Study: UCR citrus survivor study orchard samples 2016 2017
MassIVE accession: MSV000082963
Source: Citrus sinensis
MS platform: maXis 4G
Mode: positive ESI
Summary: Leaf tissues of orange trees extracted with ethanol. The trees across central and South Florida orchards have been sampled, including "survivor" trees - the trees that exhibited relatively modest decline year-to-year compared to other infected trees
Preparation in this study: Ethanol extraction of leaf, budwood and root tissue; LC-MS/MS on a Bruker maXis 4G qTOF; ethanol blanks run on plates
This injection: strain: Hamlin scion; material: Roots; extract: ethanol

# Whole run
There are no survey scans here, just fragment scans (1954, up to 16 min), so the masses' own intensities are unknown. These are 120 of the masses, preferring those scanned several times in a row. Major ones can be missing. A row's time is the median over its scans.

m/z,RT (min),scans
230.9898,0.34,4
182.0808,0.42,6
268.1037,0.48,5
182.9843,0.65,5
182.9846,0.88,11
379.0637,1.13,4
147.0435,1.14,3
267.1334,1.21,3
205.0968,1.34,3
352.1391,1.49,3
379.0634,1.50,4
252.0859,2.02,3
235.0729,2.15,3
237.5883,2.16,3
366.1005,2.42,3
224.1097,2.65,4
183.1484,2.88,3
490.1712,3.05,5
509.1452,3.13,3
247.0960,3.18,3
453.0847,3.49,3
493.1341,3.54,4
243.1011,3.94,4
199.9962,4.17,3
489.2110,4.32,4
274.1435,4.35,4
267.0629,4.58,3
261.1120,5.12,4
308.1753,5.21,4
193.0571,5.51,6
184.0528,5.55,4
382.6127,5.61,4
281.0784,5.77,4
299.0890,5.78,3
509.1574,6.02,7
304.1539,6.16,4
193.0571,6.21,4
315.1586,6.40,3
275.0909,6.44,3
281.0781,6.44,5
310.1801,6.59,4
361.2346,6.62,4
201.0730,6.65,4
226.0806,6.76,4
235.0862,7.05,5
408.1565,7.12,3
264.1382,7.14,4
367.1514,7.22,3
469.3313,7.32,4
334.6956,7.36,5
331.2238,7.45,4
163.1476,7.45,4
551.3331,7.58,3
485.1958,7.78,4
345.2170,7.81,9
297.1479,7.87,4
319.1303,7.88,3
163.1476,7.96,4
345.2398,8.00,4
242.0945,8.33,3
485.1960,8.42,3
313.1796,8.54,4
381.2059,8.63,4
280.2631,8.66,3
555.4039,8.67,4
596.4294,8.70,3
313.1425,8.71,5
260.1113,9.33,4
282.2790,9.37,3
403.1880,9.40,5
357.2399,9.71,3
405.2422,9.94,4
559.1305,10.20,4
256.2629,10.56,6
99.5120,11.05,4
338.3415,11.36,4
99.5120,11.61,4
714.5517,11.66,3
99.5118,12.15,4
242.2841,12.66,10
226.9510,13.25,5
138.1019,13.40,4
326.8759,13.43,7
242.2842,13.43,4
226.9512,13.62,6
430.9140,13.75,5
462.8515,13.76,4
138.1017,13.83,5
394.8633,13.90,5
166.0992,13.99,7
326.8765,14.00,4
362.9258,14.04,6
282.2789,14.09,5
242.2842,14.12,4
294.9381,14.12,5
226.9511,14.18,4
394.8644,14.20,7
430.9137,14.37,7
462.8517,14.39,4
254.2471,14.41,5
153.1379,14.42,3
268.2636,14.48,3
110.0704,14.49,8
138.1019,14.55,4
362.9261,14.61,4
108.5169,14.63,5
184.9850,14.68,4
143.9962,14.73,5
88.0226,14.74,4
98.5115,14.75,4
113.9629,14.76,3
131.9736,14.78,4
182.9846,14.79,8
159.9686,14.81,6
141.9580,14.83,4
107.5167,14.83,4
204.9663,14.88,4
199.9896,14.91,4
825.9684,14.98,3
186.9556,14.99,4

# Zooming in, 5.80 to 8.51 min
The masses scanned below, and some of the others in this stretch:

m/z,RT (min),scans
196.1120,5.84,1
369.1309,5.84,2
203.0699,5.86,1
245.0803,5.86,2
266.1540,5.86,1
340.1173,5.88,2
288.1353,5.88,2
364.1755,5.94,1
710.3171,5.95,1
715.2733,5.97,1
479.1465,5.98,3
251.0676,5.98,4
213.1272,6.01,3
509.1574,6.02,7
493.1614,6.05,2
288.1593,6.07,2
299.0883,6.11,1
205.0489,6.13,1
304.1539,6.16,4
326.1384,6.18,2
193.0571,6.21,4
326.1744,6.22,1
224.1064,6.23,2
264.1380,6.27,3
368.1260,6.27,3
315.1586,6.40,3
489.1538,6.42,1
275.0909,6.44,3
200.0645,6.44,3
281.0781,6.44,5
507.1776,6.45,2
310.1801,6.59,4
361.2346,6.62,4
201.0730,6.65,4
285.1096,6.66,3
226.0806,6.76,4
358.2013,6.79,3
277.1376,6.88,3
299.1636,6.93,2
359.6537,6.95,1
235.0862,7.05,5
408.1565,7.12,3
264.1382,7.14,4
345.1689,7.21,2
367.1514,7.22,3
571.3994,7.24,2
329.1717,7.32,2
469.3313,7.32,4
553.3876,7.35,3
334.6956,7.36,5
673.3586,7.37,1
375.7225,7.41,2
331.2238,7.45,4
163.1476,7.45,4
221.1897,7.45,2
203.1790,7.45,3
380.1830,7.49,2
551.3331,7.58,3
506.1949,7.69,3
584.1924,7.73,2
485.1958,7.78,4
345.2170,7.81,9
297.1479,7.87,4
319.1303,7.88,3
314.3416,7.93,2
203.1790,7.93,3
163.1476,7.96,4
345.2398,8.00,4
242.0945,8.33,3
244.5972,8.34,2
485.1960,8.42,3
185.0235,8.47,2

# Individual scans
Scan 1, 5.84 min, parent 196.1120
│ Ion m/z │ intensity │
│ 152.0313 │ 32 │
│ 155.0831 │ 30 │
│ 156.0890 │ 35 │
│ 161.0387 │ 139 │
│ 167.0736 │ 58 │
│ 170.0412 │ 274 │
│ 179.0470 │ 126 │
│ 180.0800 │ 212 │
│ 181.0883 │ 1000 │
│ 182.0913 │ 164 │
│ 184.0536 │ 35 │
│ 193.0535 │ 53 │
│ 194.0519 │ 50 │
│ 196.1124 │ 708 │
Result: Best ion formula, uncertain: C14H14N+.
Fragment ions: 180.0800 = C13H10N+ (CH4 lost); 196.1124 = precursor

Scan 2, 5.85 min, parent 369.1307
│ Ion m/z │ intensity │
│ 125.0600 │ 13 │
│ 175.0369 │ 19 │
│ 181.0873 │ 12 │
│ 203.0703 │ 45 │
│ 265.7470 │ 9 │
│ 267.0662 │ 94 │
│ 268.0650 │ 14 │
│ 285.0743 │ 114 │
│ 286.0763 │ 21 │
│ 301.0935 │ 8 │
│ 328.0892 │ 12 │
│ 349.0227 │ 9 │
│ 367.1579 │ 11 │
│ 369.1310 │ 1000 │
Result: C19H22NaO6+; most likely C19H22O6 as [M+Na]+. No structure assigned. Likely class: Coumarins and derivatives.
Fragment ions: 125.0600 = C7H9O2+; 175.0369 = C8H8NaO3+ (C11H14O3 lost); 203.0703 = C12H11O3+ (C7H11NaO3 lost); 267.0662 = C16H11O4+; 369.1310 = precursor
Structure candidates for C19H22O6 [M+Na]+, most likely first: CC(C)CC(=O)OC1c2c(ccc3ccc(=O)oc23)OC(C)(C)C1O (12%); CCC(C)C(=O)OC1c2c(ccc3ccc(=O)oc23)OC(C)(C)C1O (4%); none of these (84%)

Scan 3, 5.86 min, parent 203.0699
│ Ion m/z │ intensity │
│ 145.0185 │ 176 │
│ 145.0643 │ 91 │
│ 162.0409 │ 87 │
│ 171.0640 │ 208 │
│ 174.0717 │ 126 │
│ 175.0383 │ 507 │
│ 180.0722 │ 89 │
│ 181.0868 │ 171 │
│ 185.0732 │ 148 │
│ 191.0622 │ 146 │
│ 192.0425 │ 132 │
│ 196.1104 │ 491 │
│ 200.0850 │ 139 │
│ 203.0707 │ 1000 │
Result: Best ion formula, uncertain: C12H11O3+. Much of the strong signal is not assigned to this ion.

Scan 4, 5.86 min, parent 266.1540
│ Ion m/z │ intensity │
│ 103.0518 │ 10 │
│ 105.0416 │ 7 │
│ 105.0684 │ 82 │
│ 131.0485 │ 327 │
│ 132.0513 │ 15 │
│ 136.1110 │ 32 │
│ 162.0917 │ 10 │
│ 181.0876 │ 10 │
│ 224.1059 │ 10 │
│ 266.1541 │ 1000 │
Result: Composition C18H20NO+; not identified further. Likely class: Cinnamic acids and derivatives.
Fragment ions: 105.0684 = C8H9+ (C10H11NO lost); 131.0485 = C9H7O+ (C9H13N lost); 136.1110 = C9H14N+ (C9H6O lost); 266.1541 = precursor

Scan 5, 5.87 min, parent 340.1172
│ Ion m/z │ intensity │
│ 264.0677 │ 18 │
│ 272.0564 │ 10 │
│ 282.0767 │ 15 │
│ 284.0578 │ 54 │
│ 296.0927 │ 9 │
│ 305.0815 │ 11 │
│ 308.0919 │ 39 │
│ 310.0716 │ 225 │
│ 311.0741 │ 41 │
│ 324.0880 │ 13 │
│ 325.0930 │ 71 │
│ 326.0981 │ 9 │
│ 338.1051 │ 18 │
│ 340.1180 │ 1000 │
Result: C19H18NO5+; most likely C19H17NO5 as [M+H]+. No structure assigned. Likely class: Quinolines and derivatives.
Fragment ions: 272.0564 = C14H10NO5+ (C5H8 lost); 282.0767 = C16H12NO4+ (C3H6O lost); 305.0815 = C19H13O4+ (H2O + NH3 lost); 308.0919 = C18H14NO4+ (CH4O lost); 310.0716 = C17H12NO5+ (C2H6 lost); 324.0880 = C18H14NO5+ (CH4 lost); 340.1180 = precursor
Structure candidates for C19H17NO5 [M+H]+, most likely first: COc1c(O)ccc2c(=O)c3c(O)cc4c(c3[nH]c12)C=CC(C)(C)O4 (20%); Citracridone III, Cn1c2c(O)c(O)ccc2c(=O)c2c(O)cc3c(c21)C=CC(C)(C)O3 (5%); none of these (75%)

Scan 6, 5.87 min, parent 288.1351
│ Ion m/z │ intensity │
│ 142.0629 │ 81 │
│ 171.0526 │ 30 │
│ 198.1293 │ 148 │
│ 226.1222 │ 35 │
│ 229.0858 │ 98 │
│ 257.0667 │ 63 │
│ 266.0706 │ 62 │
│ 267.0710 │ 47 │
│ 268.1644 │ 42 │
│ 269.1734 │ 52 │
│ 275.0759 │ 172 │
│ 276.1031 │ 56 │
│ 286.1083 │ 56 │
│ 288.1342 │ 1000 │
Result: Composition C18H19NNaO+; not identified further. This ion alone may not settle the call.

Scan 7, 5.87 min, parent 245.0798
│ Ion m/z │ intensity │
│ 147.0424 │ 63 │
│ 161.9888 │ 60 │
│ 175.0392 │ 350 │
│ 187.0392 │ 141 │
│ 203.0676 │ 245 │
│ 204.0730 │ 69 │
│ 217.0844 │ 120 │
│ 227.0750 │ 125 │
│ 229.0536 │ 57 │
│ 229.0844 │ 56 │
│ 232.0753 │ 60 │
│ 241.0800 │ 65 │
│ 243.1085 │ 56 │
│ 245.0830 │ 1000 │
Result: Losses from the precursor: CO to 217.0844, C2H2O to 203.0676.

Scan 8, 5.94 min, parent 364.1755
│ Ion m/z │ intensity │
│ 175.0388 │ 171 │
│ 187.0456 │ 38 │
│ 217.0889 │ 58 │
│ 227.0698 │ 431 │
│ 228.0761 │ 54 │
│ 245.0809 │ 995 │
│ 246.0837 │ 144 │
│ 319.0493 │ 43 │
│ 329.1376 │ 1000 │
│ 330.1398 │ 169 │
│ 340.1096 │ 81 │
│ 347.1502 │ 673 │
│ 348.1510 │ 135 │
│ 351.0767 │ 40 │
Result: Tentatively CC(C)CC(=O)OC1C(O)c2c(ccc3ccc(=O)oc23)OC1(C)C or a related isomer (C19H22O6, [M+NH4]+). Likely class: Coumarins and derivatives.
Fragment ions: 175.0388 = C10H7O3+ (C9H19NO3 lost); 245.0809 = C14H13O4+ (C5H13NO2 lost); 329.1376 = C19H21O5+ (H2O + NH3 lost); 347.1502 = C19H23O6+ (NH3 lost)
Structure candidates for C19H22O6 [M+NH4]+, most likely first: CC(C)CC(=O)OC1C(O)c2c(ccc3ccc(=O)oc23)OC1(C)C (34%); CC(C)CC(=O)OC1c2c(ccc3ccc(=O)oc23)OC(C)(C)C1O (8%); CCC(C)C(=O)OC1C(O)c2c(ccc3ccc(=O)oc23)OC1(C)C (6%); CCC(C)C(=O)OC1c2c(ccc3ccc(=O)oc23)OC(C)(C)C1O (3%); none of these (49%)

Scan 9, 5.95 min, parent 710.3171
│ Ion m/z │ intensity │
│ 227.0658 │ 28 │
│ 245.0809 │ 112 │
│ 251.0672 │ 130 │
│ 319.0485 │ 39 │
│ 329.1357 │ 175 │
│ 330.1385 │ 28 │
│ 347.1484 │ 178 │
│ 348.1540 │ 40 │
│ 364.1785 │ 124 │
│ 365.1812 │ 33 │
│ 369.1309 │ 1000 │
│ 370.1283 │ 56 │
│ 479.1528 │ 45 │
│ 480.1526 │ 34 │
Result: C38H48NO12+; most likely C19H22O6 as [2M+NH4]+. No structure assigned. This ion alone may not settle the call.
Fragment ions: 245.0809 = C14H13O4+; 329.1357 = C19H21O5+; 347.1484 = C19H23O6+; 369.1309 = C21H21O6+; 370.1283 = C20H20NO6+; 479.1528 = C23H27O11+

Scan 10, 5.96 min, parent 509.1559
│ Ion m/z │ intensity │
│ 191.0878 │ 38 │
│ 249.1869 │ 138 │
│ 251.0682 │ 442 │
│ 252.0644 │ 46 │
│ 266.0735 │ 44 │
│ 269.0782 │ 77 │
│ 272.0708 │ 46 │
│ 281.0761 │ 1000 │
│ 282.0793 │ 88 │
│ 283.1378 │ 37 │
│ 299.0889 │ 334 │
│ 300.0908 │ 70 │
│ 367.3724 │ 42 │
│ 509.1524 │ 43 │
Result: C29H26NaO7+; most likely C29H26O7 as [M+Na]+. No structure assigned. This scan alone may not settle the call.
Fragment ions: 281.0761 = C15H14NaO4+; 509.1524 = precursor

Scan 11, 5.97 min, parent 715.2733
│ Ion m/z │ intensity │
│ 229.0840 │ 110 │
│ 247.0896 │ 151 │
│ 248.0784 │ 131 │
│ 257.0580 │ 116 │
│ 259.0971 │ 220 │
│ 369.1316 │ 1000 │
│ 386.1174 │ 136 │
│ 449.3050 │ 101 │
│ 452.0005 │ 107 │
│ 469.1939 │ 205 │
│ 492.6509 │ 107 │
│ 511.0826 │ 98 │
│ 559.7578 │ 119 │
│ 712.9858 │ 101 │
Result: Elutes with scan 8, and together they fit one molecule, C19H22O6, as [M+NH4]+ there and [2M+Na]+ here. So this ion is probably C38H44NaO12+.
Fragment ions: 259.0971 = C15H15O4+; 469.1939 = C28H30NaO5+

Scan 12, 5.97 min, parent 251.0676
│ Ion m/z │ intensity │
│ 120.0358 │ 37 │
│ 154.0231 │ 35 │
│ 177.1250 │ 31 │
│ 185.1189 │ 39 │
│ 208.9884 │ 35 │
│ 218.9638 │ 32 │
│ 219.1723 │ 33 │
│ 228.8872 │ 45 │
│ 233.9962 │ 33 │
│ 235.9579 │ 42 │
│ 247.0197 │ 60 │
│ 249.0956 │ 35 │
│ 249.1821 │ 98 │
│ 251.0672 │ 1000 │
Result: Best ion formula, uncertain: C14H12NaO3+. Possibly formed in the source.

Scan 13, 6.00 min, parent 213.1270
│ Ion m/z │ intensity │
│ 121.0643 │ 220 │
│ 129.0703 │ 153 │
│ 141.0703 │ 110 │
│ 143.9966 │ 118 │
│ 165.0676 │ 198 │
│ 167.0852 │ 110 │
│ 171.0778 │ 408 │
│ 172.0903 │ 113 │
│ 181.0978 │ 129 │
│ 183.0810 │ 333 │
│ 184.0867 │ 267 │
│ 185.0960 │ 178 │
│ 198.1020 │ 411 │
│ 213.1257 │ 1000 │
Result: Composition C15H17O+; not identified further.

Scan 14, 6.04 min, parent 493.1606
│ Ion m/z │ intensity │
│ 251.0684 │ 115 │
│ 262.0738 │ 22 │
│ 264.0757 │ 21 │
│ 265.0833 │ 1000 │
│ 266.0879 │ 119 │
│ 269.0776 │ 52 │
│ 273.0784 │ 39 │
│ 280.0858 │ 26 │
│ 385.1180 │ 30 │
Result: C29H26NaO6+; most likely C29H26O6 as [M+Na]+. No structure assigned. Likely class: Coumarins and derivatives.
Fragment ions: 269.0776 = C14H14NaO4+

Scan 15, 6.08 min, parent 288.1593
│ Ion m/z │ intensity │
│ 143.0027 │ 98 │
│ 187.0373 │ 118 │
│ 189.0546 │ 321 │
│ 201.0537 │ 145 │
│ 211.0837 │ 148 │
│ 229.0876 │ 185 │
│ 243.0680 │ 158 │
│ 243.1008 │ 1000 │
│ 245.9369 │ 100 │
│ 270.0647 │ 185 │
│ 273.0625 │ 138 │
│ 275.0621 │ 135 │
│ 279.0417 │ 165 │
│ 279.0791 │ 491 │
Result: Best ion formula, uncertain: C17H22NO3+.
Fragment ions: 187.0373 = C11H7O3+ (C6H15N lost); 189.0546 = C11H9O3+ (C6H13N lost); 201.0537 = C12H9O3+ (C5H13N lost); 229.0876 = C14H13O3+ (C3H9N lost); 243.1008 = C15H15O3+ (C2H7N lost)

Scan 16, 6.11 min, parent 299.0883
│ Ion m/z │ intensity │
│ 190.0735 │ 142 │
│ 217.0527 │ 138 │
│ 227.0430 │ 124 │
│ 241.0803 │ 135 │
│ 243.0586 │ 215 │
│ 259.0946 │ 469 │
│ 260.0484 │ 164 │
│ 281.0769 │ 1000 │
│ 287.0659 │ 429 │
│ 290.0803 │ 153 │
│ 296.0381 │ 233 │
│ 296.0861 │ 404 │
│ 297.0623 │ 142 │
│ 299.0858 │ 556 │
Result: Best ion formula, uncertain: C15H16NaO5+. This scan alone may not settle the call. Much of the strong signal is not assigned to this ion.

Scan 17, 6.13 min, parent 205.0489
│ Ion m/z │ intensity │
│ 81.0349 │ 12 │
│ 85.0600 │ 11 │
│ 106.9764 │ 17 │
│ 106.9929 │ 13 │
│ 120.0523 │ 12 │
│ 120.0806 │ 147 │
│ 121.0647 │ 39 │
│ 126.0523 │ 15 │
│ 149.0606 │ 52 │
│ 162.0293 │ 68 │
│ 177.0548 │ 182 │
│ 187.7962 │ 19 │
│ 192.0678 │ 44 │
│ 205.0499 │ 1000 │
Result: Losses from the precursor: CO to 177.0548.

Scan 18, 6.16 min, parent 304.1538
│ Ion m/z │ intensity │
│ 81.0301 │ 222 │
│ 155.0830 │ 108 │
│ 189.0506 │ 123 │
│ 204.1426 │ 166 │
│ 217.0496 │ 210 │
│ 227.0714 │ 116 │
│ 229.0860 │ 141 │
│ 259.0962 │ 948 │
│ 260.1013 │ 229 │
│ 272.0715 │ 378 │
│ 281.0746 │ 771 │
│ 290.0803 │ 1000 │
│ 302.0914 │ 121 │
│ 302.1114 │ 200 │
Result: Best ion formula, uncertain: C17H22NO4+. This scan alone may not settle the call. Much of the strong signal is not assigned to this ion.

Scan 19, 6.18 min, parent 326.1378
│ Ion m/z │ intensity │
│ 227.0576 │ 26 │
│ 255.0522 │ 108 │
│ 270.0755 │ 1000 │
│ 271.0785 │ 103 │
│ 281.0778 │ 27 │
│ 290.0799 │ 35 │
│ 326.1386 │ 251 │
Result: C19H20NO4+; most likely C19H19NO4 as [M+H]+. No structure assigned.
Fragment ions: 270.0755 = C15H12NO4+ (C4H8 lost); 326.1386 = precursor
Structure candidates for C19H19NO4 [M+H]+, most likely first: Junosine, CC(C)=CCc1c(O)cc2c(c1O)c(=O)c1cccc(O)c1n2C (22%); Buxifoliadine C, COc1cc2[nH]c3c(O)cccc3c(=O)c2c(O)c1CC=C(C)C (10%); Glycocitrine-I, CC(C)=CCc1c(O)cc(O)c2c(=O)c3cccc(O)c3n(C)c12 (6%); none of these (62%)

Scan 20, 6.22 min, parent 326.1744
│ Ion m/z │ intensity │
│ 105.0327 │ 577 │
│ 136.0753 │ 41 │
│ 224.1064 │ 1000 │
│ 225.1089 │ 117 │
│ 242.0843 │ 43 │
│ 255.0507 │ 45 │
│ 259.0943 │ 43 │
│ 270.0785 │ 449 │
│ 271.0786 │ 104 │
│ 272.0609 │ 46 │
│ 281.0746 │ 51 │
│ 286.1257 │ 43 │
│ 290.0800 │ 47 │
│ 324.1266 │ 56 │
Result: C20H24NO3+; most likely C20H23NO3 as [M+H]+. No structure assigned.
Fragment ions: 105.0327 = C7H5O+; 136.0753 = C8H10NO+ (C12H14O2 lost); 224.1064 = C15H14NO+ (C5H10O2 lost)

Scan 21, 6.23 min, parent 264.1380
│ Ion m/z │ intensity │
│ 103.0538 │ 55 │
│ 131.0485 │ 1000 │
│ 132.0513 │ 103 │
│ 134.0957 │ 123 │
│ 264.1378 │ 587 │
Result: C18H18NO+; most likely C18H17NO as [M+H]+. No structure assigned.
Fragment ions: 103.0538 = C8H7+ (C10H11NO lost); 131.0485 = C9H7O+ (C9H11N lost); 134.0957 = C9H12N+ (C9H6O lost); 264.1378 = precursor
Structure candidates for C18H17NO [M+H]+, most likely first: N-methyl-3-phenyl-N-[(Z)-2-phenylethenyl]prop-2-enamide, CN(C=Cc1ccccc1)C(=O)C=Cc1ccccc1 (49%); none of these (51%)

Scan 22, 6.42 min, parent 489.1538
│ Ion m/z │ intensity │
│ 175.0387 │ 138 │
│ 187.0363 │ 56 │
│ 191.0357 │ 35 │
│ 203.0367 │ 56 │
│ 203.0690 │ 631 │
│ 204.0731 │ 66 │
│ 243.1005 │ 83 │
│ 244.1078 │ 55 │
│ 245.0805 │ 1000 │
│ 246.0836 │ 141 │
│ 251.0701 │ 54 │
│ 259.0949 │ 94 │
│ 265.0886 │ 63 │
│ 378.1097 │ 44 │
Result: Composition C28H25O8+; not identified further. Likely class: Coumarins and derivatives.
Fragment ions: 175.0387 = C10H7O3+; 203.0690 = C12H11O3+; 243.1005 = C15H15O3+; 245.0805 = C14H13O4+; 251.0701 = C16H11O3+; 259.0949 = C15H15O4+

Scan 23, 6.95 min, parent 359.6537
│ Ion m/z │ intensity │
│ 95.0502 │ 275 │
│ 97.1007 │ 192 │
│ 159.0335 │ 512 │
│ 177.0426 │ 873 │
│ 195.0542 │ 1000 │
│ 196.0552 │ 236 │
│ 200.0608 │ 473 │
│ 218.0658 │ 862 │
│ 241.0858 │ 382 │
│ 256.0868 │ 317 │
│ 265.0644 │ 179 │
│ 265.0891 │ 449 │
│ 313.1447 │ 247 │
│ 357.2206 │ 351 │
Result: Low-mass fragments fit 97.1007 C7H13+, 95.0502 C6H7O+.

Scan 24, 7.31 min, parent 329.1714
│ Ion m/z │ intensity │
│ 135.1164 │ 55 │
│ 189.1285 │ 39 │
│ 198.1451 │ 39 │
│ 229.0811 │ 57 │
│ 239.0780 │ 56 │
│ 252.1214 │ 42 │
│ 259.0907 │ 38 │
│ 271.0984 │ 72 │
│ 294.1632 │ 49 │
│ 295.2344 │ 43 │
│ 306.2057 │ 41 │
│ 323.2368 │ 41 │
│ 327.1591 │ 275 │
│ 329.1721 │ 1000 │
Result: Composition C18H26NaO4+; not identified further. This ion alone may not settle the call.

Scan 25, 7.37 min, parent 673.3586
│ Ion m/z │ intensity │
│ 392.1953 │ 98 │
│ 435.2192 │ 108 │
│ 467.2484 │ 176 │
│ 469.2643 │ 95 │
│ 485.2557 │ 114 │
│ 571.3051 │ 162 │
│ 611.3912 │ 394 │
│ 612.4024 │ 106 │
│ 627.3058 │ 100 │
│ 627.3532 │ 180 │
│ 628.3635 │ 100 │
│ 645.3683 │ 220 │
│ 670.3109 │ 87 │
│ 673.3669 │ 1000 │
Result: Losses from the precursor: CH2O2 to 627.3532.

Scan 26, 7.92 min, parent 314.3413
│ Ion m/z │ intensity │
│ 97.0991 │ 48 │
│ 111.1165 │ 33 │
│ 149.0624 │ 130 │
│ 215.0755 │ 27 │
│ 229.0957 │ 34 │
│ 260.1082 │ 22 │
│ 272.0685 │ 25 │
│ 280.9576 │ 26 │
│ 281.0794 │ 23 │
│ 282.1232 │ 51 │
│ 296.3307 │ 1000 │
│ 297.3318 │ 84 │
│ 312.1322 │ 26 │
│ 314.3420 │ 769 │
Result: C20H44NO+; most likely C20H43NO as [M+H]+. No structure assigned.
Fragment ions: 296.3307 = C20H42N+ (H2O lost); 314.3420 = precursor
Structure candidates for C20H43NO [M+H]+, most likely first: Paecilaminol, CCC(C)CC(C)CCCCCCCCCCC(O)C(C)N (6%); 3-amino-2-methylnonadecan-4-ol, CCCCCCCCCCCCCCCC(O)C(N)C(C)C (5%); none of these (89%)

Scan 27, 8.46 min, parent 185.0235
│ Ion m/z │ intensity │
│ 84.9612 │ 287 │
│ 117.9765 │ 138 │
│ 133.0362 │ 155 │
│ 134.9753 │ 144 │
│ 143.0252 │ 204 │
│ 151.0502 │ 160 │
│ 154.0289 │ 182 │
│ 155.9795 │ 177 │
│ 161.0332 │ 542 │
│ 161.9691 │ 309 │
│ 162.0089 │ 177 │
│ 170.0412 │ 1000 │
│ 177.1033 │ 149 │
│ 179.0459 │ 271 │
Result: Best ion formula, uncertain: C11H5O3+. This ion alone may not settle the call. Much of the strong signal is not assigned to this ion.

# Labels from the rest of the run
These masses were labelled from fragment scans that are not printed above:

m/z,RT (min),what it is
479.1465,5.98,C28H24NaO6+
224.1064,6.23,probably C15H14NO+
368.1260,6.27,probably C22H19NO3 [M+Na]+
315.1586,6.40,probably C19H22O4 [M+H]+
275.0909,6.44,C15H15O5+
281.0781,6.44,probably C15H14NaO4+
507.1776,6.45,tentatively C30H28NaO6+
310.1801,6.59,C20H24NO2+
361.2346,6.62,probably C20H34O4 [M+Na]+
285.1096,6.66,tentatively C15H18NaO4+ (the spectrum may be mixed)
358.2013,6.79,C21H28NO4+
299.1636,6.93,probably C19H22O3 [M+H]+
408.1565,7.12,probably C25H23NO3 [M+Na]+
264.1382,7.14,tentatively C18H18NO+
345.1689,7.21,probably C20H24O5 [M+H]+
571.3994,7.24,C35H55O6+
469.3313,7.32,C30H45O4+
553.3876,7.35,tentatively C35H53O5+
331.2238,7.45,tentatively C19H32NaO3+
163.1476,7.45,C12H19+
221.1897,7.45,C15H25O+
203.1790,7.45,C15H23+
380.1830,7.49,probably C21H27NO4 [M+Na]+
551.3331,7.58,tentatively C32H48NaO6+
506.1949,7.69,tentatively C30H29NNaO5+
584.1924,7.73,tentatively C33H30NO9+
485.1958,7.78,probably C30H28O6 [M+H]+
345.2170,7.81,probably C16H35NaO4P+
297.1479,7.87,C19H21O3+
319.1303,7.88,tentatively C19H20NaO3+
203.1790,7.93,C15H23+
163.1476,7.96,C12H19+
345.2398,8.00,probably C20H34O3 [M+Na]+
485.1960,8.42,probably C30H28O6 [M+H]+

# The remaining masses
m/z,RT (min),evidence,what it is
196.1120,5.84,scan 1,tentatively C14H14N+
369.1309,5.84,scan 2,probably C19H22O6 [M+Na]+
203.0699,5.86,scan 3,tentatively C12H11O3+ (the spectrum may be mixed)
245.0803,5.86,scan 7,no label
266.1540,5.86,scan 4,C18H20NO+
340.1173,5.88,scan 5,probably C19H17NO5 [M+H]+
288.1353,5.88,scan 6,probably C18H19NNaO+
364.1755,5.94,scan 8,"tentatively CC(C)CC(=O)OC1C(O)c2c(ccc3ccc(=O)oc23)OC1(C)C or an isomer, C19H22O6 [M+NH4]+"
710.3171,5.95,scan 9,probably C19H22O6 [2M+NH4]+
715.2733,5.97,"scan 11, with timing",probably [2M+Na]+ of the molecule that gives 364.1755 (C19H22O6)
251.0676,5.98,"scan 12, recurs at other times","tentatively C14H12NaO3+ (perhaps background, or a peak's tail)"
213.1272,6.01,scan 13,probably C15H17O+
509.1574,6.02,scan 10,probably C29H26O7 [M+Na]+
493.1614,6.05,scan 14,probably C29H26O6 [M+Na]+
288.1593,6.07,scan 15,tentatively C17H22NO3+
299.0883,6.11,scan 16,tentatively C15H16NaO5+ (the spectrum may be mixed)
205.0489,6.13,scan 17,no label
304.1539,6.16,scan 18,tentatively C17H22NO4+ (the spectrum may be mixed)
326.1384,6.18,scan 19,probably C19H19NO4 [M+H]+
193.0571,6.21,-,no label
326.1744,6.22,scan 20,probably C20H23NO3 [M+H]+
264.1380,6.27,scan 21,probably C18H17NO [M+H]+
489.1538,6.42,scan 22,C28H25O8+
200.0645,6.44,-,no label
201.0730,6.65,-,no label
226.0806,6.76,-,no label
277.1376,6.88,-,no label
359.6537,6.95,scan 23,no label
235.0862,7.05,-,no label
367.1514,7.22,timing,probably [M+Na]+ of the molecule that gives 345.1689 (C20H24O5)
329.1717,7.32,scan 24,probably C18H26NaO4+
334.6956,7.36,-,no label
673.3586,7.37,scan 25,no label
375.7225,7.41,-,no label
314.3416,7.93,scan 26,probably C20H43NO [M+H]+
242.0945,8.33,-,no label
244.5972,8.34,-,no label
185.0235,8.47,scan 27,tentatively C11H5O3+ (the spectrum may be mixed)

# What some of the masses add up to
- At 5.94 min, 2 masses probably come from one molecule, tentatively CC(C)CC(=O)OC1C(O)c2c(ccc3ccc(=O)oc23)OC1(C)C or an isomer (C19H22O6): 364.1755 [M+NH4]+ and 715.2733 [2M+Na]+.
- At 7.21 min, 2 masses probably come from one molecule, C20H24O5: 345.1689 [M+H]+ and 367.1514 [M+Na]+.